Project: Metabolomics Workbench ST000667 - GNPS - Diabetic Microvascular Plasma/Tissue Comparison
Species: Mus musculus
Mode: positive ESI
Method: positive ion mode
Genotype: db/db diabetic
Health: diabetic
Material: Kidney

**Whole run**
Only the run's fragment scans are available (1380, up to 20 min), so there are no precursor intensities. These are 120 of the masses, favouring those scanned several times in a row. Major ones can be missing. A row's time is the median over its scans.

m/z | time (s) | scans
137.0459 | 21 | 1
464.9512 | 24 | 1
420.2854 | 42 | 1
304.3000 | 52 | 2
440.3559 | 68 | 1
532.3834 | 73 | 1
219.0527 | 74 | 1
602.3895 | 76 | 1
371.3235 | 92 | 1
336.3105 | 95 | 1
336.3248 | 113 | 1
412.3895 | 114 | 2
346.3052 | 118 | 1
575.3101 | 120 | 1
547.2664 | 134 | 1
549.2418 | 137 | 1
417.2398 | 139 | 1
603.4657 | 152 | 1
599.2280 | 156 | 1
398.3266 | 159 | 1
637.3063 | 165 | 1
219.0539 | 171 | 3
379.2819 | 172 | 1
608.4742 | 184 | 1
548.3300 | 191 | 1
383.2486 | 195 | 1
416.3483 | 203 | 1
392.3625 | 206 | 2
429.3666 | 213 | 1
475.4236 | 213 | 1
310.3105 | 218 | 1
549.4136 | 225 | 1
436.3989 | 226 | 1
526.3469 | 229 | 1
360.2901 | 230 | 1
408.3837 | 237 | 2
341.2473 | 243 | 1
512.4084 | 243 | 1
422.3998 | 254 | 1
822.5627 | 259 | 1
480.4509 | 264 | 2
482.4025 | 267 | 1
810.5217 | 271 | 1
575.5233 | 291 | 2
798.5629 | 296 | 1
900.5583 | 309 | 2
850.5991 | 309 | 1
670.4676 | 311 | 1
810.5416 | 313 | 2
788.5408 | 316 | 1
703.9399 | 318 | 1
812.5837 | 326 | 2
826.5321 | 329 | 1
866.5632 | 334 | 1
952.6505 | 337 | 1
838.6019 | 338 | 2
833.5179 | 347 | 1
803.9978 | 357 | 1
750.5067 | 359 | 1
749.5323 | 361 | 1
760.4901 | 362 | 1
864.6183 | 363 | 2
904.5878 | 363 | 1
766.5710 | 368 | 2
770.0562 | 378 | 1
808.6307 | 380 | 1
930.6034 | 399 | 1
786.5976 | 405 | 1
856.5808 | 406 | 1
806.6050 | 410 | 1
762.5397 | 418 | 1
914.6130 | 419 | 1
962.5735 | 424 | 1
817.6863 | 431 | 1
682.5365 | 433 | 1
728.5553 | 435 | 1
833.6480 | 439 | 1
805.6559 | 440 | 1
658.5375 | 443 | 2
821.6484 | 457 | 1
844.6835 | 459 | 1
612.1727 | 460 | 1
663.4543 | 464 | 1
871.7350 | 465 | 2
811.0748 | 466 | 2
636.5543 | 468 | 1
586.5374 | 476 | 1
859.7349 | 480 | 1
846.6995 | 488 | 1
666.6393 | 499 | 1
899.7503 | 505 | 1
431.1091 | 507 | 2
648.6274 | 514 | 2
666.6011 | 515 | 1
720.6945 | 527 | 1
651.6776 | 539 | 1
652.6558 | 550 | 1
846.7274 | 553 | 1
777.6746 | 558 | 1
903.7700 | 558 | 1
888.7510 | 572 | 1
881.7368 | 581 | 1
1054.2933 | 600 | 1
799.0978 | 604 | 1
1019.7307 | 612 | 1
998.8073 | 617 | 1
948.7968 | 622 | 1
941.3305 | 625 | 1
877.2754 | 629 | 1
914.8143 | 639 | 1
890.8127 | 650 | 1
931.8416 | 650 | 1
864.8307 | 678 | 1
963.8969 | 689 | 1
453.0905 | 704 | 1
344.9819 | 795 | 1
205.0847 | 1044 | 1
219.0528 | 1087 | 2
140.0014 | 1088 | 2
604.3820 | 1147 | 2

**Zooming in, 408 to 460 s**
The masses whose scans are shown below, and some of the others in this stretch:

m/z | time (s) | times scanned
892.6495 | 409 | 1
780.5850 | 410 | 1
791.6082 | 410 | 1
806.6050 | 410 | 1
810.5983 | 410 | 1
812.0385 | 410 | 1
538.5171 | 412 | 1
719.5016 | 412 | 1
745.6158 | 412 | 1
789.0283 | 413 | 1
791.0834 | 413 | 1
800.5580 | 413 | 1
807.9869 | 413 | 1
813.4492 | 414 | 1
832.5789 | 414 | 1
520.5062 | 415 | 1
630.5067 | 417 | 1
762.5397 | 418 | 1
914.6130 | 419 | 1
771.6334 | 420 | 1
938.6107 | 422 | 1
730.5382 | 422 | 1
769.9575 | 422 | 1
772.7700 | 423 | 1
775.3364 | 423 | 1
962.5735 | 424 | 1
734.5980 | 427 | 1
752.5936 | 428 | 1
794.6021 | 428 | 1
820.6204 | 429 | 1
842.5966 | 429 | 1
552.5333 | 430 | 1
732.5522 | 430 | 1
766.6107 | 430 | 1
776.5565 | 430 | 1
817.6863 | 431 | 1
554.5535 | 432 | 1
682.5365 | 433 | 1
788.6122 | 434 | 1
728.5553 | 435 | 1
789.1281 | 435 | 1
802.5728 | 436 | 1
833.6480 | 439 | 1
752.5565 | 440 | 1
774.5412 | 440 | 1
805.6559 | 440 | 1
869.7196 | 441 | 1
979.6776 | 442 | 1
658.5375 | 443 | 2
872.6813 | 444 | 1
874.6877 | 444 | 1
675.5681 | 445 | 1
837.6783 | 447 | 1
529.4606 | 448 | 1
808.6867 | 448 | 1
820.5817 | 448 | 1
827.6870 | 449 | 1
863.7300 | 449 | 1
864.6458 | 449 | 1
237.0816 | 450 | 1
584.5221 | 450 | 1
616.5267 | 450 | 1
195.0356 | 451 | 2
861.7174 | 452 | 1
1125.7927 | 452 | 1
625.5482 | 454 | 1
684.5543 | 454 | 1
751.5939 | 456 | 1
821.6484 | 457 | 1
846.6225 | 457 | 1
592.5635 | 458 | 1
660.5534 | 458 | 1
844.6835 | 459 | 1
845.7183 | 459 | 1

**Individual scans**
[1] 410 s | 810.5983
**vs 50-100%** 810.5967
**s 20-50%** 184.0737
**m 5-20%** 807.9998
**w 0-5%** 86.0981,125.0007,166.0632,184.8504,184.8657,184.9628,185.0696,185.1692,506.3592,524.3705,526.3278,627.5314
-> Lipid: PC 38:4 (C46H84NO8P, [M+H]+).
Annotated peaks: 125.0007: C2H6O4P+; 184.0737: C5H15NO4P+; 524.3705: C26H55NO7P+; 526.3278: C28H49NO6P+; 810.5967: C46H85NO8P+ precursor

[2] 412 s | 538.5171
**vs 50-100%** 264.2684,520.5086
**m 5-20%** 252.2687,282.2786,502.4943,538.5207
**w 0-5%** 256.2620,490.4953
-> The fragments point to ceramide: Cer 18:1;O2/16:0, C34H67NO3, [M+H]+.
Annotated peaks: 252.2687: C17H34N+; 264.2684: C18H34N+; 282.2786: C18H36NO+; 520.5086: C34H66NO2+; 538.5207: C34H68NO3+ precursor

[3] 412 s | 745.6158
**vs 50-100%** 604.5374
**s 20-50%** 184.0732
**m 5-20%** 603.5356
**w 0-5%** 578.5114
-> Likely formula C42H85N2O6P ([M+H]+, ion C42H86N2O6P+). (p = 0.95).
Annotated peaks: 184.0732: C5H15NO4P+

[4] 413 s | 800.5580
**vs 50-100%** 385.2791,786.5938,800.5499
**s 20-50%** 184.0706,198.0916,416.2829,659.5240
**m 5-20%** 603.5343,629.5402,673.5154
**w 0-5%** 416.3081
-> Best ion formula, uncertain: C47H79NO7P+.

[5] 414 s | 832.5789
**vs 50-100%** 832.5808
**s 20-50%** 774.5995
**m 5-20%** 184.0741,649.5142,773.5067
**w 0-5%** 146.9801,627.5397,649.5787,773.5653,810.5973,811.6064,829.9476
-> Appears at about the same time as scan 1, and the two masses fit one molecule, C46H84NO8P, as [M+H]+ there and [M+Na]+ here. That would make the ion C46H84NNaO8P+.

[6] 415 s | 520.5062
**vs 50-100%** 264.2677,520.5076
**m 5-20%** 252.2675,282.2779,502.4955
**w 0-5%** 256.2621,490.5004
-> Elutes with scan 2, and together they fit one molecule, C34H67NO3, as [M+H]+ there and [M+H-H2O]+ here. The ion is then C34H66NO2+.
Annotated peaks: 252.2675: C17H34N+; 264.2677: C18H34N+; 282.2779: C18H36NO+; 490.5004: C33H64NO+; 520.5076: C34H66NO2+ precursor

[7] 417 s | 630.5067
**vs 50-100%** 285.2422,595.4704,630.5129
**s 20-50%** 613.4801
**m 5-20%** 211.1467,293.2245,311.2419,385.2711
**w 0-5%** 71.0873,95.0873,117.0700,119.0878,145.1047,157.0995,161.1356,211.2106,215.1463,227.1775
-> Level 3: DG 14:0_22:6 | C39H64O5 | [M+NH4]+.
Annotated peaks: 285.2422: C17H33O3+; 595.4704: C39H63O4+; 613.4801: C39H65O5+; 630.5129: C39H68NO5+ precursor

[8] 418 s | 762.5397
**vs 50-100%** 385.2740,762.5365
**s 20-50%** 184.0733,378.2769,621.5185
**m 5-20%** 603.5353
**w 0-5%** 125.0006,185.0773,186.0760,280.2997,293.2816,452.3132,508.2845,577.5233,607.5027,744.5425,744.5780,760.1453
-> The ion is C44H77NO7P+. (p = 1.00). Likely class: Glycerophospholipids.
Annotated peaks: 184.0733: C5H15NO4P+; 378.2769: C19H41NO4P+; 508.2845: C27H43NO6P+; 603.5353: C39H71O4+; 762.5365: C44H77NO7P+ precursor

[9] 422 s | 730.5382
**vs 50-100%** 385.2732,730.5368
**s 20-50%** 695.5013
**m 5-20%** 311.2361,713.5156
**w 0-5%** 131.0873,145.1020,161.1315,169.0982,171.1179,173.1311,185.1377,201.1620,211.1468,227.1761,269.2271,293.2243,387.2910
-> DG 22:6_22:6, C47H68O5, [M+NH4]+; diacylglycerol by its class-specific fragments. Chain lengths come from the fragments; sn-positions and double-bond positions are open.
Annotated peaks: 311.2361: C22H31O+; 385.2732: C25H37O3+; 387.2910: C25H39O3+; 695.5013: C47H67O4+; 713.5156: C47H69O5+; 730.5368: C47H72NO5+ precursor

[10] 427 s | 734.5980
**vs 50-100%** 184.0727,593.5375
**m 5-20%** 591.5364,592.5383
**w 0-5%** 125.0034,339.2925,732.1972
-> Tentative formulas, best first: C41H85NO7P+, score 0.23. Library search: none.

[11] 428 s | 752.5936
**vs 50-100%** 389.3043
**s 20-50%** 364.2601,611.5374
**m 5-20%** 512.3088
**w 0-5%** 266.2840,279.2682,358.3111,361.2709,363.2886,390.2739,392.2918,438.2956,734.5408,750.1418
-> Tentative formulas, best first: C42H84NNaO6P+, score 0.09. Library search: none.

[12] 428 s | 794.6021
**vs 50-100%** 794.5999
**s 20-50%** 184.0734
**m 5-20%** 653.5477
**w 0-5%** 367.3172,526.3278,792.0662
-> Lipid: PC O-38:5 (C46H84NO7P, [M+H]+).
Annotated peaks: 184.0734: C5H15NO4P+; 794.5999: C46H85NO7P+ precursor

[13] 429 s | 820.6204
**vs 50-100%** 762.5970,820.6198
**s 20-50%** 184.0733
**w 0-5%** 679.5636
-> Probably PC O-40:6, C48H86NO7P, as [M+H]+. (p = 0.83).
Annotated peaks: 184.0733: C5H15NO4P+; 762.5970: C46H83O6P+•; 820.6198: C48H87NO7P+ precursor

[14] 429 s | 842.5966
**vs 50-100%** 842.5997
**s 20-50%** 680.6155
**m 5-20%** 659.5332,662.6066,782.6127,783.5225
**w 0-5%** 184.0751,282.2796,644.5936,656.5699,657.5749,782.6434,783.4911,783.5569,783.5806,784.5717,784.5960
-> Elutes with scan 13, and together they fit one molecule, C48H86NO7P, as [M+H]+ there and [M+Na]+ here. So this ion is probably C48H86NNaO7P+.
Annotated peaks: 782.6127: C45H85NO7P+; 784.5960: C46H84NNaO5P+; 842.5997: C48H86NNaO7P+ precursor

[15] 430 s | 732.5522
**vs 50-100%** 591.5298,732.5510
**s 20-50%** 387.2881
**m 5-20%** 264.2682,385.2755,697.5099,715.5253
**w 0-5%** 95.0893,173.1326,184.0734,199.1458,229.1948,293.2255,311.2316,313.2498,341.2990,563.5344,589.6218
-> The ion is C40H79NO8P+. (p = 0.94).
Annotated peaks: 184.0734: C5H15NO4P+; 264.2682: C18H34N+; 387.2881: C25H39O3+; 715.5253: C40H76O8P+; 732.5510: C40H79NO8P+ precursor

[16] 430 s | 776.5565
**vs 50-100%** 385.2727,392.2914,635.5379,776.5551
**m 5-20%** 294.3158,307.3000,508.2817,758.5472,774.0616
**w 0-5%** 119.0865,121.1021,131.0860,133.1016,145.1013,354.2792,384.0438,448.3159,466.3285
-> Tentatively the lipid PE O-40:7 (C45H78NO7P, [M+H]+). (p = 0.51).
Annotated peaks: 294.3158: C20H40N+; 307.3000: C21H39O+; 392.2914: C20H43NO4P+; 466.3285: C23H49NO6P+; 508.2817: C27H43NO6P+; 758.5472: C45H77NO6P+; 776.5551: C45H79NO7P+ precursor

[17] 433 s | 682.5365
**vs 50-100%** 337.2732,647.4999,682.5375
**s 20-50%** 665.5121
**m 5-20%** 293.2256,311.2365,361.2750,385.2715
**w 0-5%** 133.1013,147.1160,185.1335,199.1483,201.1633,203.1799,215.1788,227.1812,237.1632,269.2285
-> Fragments are those of a diacylglycerol. Mass fits DG 40:8, C43H68O5, as [M+NH4]+. Sum composition; the individual chains are not resolved.
Annotated peaks: 269.2285: C20H29+; 293.2256: C22H29+; 311.2365: C22H31O+; 337.2732: C21H37O3+; 361.2750: C23H37O3+; 665.5121: C43H69O5+; 682.5375: C43H72NO5+ precursor

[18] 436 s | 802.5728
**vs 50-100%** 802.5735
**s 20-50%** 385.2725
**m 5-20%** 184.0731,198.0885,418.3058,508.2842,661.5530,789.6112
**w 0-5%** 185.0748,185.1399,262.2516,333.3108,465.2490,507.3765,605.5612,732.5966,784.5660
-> The ion is C47H81NO7P+. (p = 0.99).
Annotated peaks: 184.0731: C5H15NO4P+; 198.0885: C6H17NO4P+; 418.3058: C26H42O4+•; 508.2842: C27H43NO6P+; 802.5735: C47H81NO7P+ precursor

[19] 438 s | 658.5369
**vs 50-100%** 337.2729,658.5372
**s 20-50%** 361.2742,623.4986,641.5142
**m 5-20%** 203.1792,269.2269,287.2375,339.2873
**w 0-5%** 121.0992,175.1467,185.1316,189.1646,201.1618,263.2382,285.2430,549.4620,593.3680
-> Fragments are those of a diacylglycerol. Mass fits DG 18:2_20:4, C41H68O5, as [M+NH4]+.
Annotated peaks: 203.1792: C15H23+; 269.2269: C20H29+; 287.2375: C20H31O+; 337.2729: C21H37O3+; 361.2742: C23H37O3+; 641.5142: C41H69O5+; 658.5372: C41H72NO5+ precursor

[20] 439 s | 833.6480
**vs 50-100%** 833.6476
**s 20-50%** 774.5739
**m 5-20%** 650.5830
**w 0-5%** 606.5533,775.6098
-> Lipid SM 42:3;O2 (C47H91N2O6P, [M+Na]+); chains and positions are not fixed. (p = 0.97).
Annotated peaks: 774.5739: C44H82NNaO6P+; 833.6476: C47H91N2NaO6P+ precursor

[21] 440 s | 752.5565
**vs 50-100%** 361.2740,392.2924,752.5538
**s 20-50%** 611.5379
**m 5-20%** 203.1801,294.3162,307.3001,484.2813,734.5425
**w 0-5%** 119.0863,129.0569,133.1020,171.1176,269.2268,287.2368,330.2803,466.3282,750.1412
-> [M+H]+ of PE O-38:5, C43H78NO7P; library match, given at the level the spectrum supports. Sum composition; the individual chains are not resolved.
Annotated peaks: 119.0863: C9H11+; 133.1020: C10H13+; 171.1176: C13H15+; 203.1801: C15H23+; 269.2268: C20H29+; 287.2368: C20H31O+; 294.3162: C20H40N+; 307.3001: C21H39O+; 330.2803: C22H36NO+; 361.2740: C23H37O3+; 392.2924: C20H43NO4P+; 466.3282: C23H49NO6P+; 484.2813: C25H43NO6P+; 752.5538: C43H79NO7P+ precursor

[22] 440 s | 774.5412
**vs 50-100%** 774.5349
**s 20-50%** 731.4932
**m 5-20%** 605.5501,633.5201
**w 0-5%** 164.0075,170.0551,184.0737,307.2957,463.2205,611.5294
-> Appears at about the same time as scan 21, and together they fit one molecule, C43H78NO7P, as [M+H]+ there and [M+Na]+ here. Without that clue: No confident formula. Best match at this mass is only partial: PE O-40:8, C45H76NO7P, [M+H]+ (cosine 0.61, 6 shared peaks).

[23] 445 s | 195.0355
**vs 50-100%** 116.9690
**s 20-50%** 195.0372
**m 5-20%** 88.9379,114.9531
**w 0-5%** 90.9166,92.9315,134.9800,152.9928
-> Reads as inorganic or metal-containing ion. (p = 0.80)

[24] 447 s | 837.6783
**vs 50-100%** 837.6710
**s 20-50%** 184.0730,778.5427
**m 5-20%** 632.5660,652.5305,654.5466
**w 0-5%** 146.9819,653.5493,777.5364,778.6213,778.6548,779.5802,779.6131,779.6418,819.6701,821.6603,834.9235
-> Best ion formula, uncertain: C49H94N2O6P+. (p = 0.79).
Annotated peaks: 184.0730: C5H15NO4P+; 652.5305: C38H73N2O4P+•; 778.6548: C47H89NO5P+; 779.6131: C45H84N2O6P+; 779.6418: C46H88N2O5P+; 819.6701: C49H92N2O5P+; 821.6603: C48H90N2O6P+

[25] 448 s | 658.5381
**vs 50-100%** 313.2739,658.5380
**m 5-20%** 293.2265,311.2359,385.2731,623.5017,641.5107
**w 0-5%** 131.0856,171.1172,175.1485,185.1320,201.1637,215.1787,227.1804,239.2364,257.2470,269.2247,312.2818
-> [M+NH4]+ of DG 16:0_22:6, C41H68O5 (rule-based lipid annotation). Chain lengths come from the fragments; sn-positions and double-bond positions are open.
Annotated peaks: 293.2265: C22H29+; 311.2359: C22H31O+; 313.2739: C19H37O3+; 385.2731: C25H37O3+; 623.5017: C41H67O4+; 658.5380: C41H72NO5+ precursor

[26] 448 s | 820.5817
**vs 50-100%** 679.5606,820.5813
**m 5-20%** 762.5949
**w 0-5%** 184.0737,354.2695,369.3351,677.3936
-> Fragments are those of a phosphatidylethanolamine. Mass fits PE 42:6, C47H82NO8P, as [M+H]+.

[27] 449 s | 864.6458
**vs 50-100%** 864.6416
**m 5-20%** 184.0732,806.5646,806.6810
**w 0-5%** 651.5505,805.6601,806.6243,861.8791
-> PC 42:5, C50H90NO8P, [M+H]+; phosphatidylcholine by its class-specific fragments.
Annotated peaks: 184.0732: C5H15NO4P+; 864.6416: C50H91NO8P+ precursor

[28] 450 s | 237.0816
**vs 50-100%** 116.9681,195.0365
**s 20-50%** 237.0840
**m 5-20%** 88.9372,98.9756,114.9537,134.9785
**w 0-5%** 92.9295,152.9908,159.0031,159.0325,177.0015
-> Reads as inorganic or metal-containing ion. (p = 0.93)

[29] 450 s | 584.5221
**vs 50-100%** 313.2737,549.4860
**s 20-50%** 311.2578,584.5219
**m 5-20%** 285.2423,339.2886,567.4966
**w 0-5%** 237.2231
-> Fragments are those of a diacylglycerol. Mass fits DG 32:1, C35H66O5, as [M+NH4]+.
Annotated peaks: 285.2423: C17H33O3+; 311.2578: C19H35O3+; 313.2737: C19H37O3+; 339.2886: C21H39O3+; 549.4860: C35H65O4+; 567.4966: C35H67O5+; 584.5219: C35H70NO5+ precursor

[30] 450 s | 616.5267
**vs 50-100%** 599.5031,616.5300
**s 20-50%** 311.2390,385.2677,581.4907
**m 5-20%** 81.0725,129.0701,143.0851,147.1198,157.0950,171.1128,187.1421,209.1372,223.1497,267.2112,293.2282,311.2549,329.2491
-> Best ion formula, uncertain: C39H70NO4+. (p = 0.80).
Annotated peaks: 129.0701: C10H9+; 143.0851: C11H11+; 223.1497: C17H19+; 267.2112: C20H27+; 293.2282: C22H29+; 311.2390: C22H31O+; 329.2491: C22H33O2+; 581.4907: C39H65O3+; 599.5031: C39H67O4+; 616.5300: C39H70NO4+ precursor

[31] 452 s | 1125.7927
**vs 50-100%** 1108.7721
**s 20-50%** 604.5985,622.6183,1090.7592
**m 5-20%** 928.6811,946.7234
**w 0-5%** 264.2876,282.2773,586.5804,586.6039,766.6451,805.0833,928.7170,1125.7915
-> Likely formula C58H109NO18 ([M+NH4]+, ion C58H113N2O18+). (p = 0.94).
Annotated peaks: 622.6183: C40H80NO3+; 946.7234: C52H100NO13+; 1090.7592: C58H108NO17+; 1108.7721: C58H110NO18+; 1125.7915: C58H113N2O18+ precursor
Structure candidates for C58H109NO18 [M+NH4]+, most likely first: CCCCCCCCCCCCCC=CC(O)C(COC1OC(CO)C(OC2OC(CO)C(OC3OC(CO)C(O)C(O)C3O)C(O)C2O)C(O)C1O)NC(=O)CCCCCCCCCCCCCCCCCCCCC (0.07); iGb3Cer d18:0/22:1, CCCCCCCCC=CCCCCCCCCCCCC(=O)NC(COC1OC(CO)C(OC2OC(CO)C(O)C(OC3OC(CO)C(O)C(O)C3O)C2O)C(O)C1O)C(O)CCCCCCCCCCCCCCC (0.06); CCCCCCCCCCCCCC=CC(O)C(COC1OC(COC2OC(CO)C(OC3OC(CO)C(O)C(O)C3O)C(O)C2O)C(O)C(O)C1O)NC(=O)CCCCCCCCCCCCCCCCCCCCC (0.03); other (0.84)

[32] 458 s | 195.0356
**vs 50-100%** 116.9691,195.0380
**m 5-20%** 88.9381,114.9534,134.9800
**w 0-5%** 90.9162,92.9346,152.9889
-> Reads as inorganic or metal-containing ion. (p = 0.80)

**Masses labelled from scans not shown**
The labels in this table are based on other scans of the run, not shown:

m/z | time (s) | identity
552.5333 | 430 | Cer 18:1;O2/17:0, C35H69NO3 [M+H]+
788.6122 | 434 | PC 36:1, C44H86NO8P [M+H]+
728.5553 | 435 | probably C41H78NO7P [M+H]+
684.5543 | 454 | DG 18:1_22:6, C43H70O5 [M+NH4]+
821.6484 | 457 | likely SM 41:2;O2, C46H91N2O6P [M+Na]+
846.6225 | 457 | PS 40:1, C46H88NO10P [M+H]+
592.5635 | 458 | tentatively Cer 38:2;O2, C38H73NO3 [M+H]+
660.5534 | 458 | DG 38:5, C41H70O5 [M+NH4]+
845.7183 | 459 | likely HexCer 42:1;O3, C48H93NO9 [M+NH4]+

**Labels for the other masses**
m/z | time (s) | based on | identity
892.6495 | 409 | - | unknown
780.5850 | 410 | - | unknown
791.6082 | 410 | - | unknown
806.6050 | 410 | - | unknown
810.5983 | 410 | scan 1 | PC 38:4, C46H84NO8P [M+H]+
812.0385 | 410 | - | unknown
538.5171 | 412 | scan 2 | Cer 18:1;O2/16:0, C34H67NO3 [M+H]+
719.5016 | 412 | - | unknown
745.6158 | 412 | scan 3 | probably C42H85N2O6P [M+H]+
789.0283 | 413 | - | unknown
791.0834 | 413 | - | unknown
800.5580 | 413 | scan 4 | tentatively C47H79NO7P+
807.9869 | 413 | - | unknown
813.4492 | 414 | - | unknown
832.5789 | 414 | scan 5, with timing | probably [M+Na]+ of the molecule that gives 810.5983 (PC 38:4)
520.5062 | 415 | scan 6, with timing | probably [M+H-H2O]+ of the molecule that gives 538.5171 (Cer 18:1;O2/16:0)
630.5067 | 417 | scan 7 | DG 14:0_22:6, C39H64O5 [M+NH4]+
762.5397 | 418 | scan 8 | C44H77NO7P+
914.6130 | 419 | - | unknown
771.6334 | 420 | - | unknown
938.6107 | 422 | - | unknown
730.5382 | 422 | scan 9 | DG 22:6_22:6, C47H68O5 [M+NH4]+
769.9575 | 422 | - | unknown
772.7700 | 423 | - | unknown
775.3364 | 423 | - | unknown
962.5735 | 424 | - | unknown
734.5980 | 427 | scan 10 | unknown
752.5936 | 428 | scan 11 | unknown
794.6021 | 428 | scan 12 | PC O-38:5, C46H84NO7P [M+H]+
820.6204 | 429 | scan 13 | likely PC O-40:6, C48H86NO7P [M+H]+
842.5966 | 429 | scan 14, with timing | probably [M+Na]+ of the molecule that gives 820.6204 (likely PC O-40:6)
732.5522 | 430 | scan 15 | C40H79NO8P+
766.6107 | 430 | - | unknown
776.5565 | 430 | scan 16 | tentatively PE O-40:7, C45H78NO7P [M+H]+
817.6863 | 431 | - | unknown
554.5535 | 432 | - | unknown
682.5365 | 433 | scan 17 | DG 40:8, C43H68O5 [M+NH4]+
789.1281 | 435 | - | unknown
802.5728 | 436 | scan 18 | C47H81NO7P+
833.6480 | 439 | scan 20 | SM 42:3;O2, C47H91N2O6P [M+Na]+
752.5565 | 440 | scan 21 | putatively PE O-38:5, C43H78NO7P [M+H]+
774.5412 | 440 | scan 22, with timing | probably [M+Na]+ of the molecule that gives 752.5565 (putatively PE O-38:5)
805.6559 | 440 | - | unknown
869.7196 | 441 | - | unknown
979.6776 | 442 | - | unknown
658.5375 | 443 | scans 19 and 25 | DG 18:2_20:4, C41H68O5 [M+NH4]+
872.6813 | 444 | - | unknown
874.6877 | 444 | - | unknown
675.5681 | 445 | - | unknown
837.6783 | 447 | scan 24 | tentatively C49H94N2O6P+
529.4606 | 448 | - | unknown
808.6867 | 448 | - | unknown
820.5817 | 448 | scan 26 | PE 42:6, C47H82NO8P [M+H]+
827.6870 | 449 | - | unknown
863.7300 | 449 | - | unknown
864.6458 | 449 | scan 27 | PC 42:5, C50H90NO8P [M+H]+
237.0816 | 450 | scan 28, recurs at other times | probably an inorganic or metal-containing ion (perhaps background, or a peak's tail)
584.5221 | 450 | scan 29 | DG 32:1, C35H66O5 [M+NH4]+
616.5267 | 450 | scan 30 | tentatively C39H70NO4+
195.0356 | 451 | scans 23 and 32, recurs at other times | probably an inorganic or metal-containing ion (perhaps background, or a peak's tail)
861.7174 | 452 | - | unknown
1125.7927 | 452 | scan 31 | probably C58H109NO18 [M+NH4]+
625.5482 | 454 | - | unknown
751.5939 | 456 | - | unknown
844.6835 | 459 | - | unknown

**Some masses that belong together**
- At 410 s, 2 masses probably come from one molecule, PC 38:4 (C46H84NO8P): 810.5983 [M+H]+ and 832.5789 [M+Na]+.
- At 412 s, 2 masses probably come from one molecule, Cer 18:1;O2/16:0 (C34H67NO3): 538.5171 [M+H]+ and 520.5062 [M+H-H2O]+.
- At 429 s, 2 masses probably come from one molecule, likely PC O-40:6 (C48H86NO7P): 820.6204 [M+H]+ and 842.5966 [M+Na]+.
- At 440 s, 2 masses probably come from one molecule, putatively PE O-38:5 (C43H78NO7P): 752.5565 [M+H]+ and 774.5412 [M+Na]+.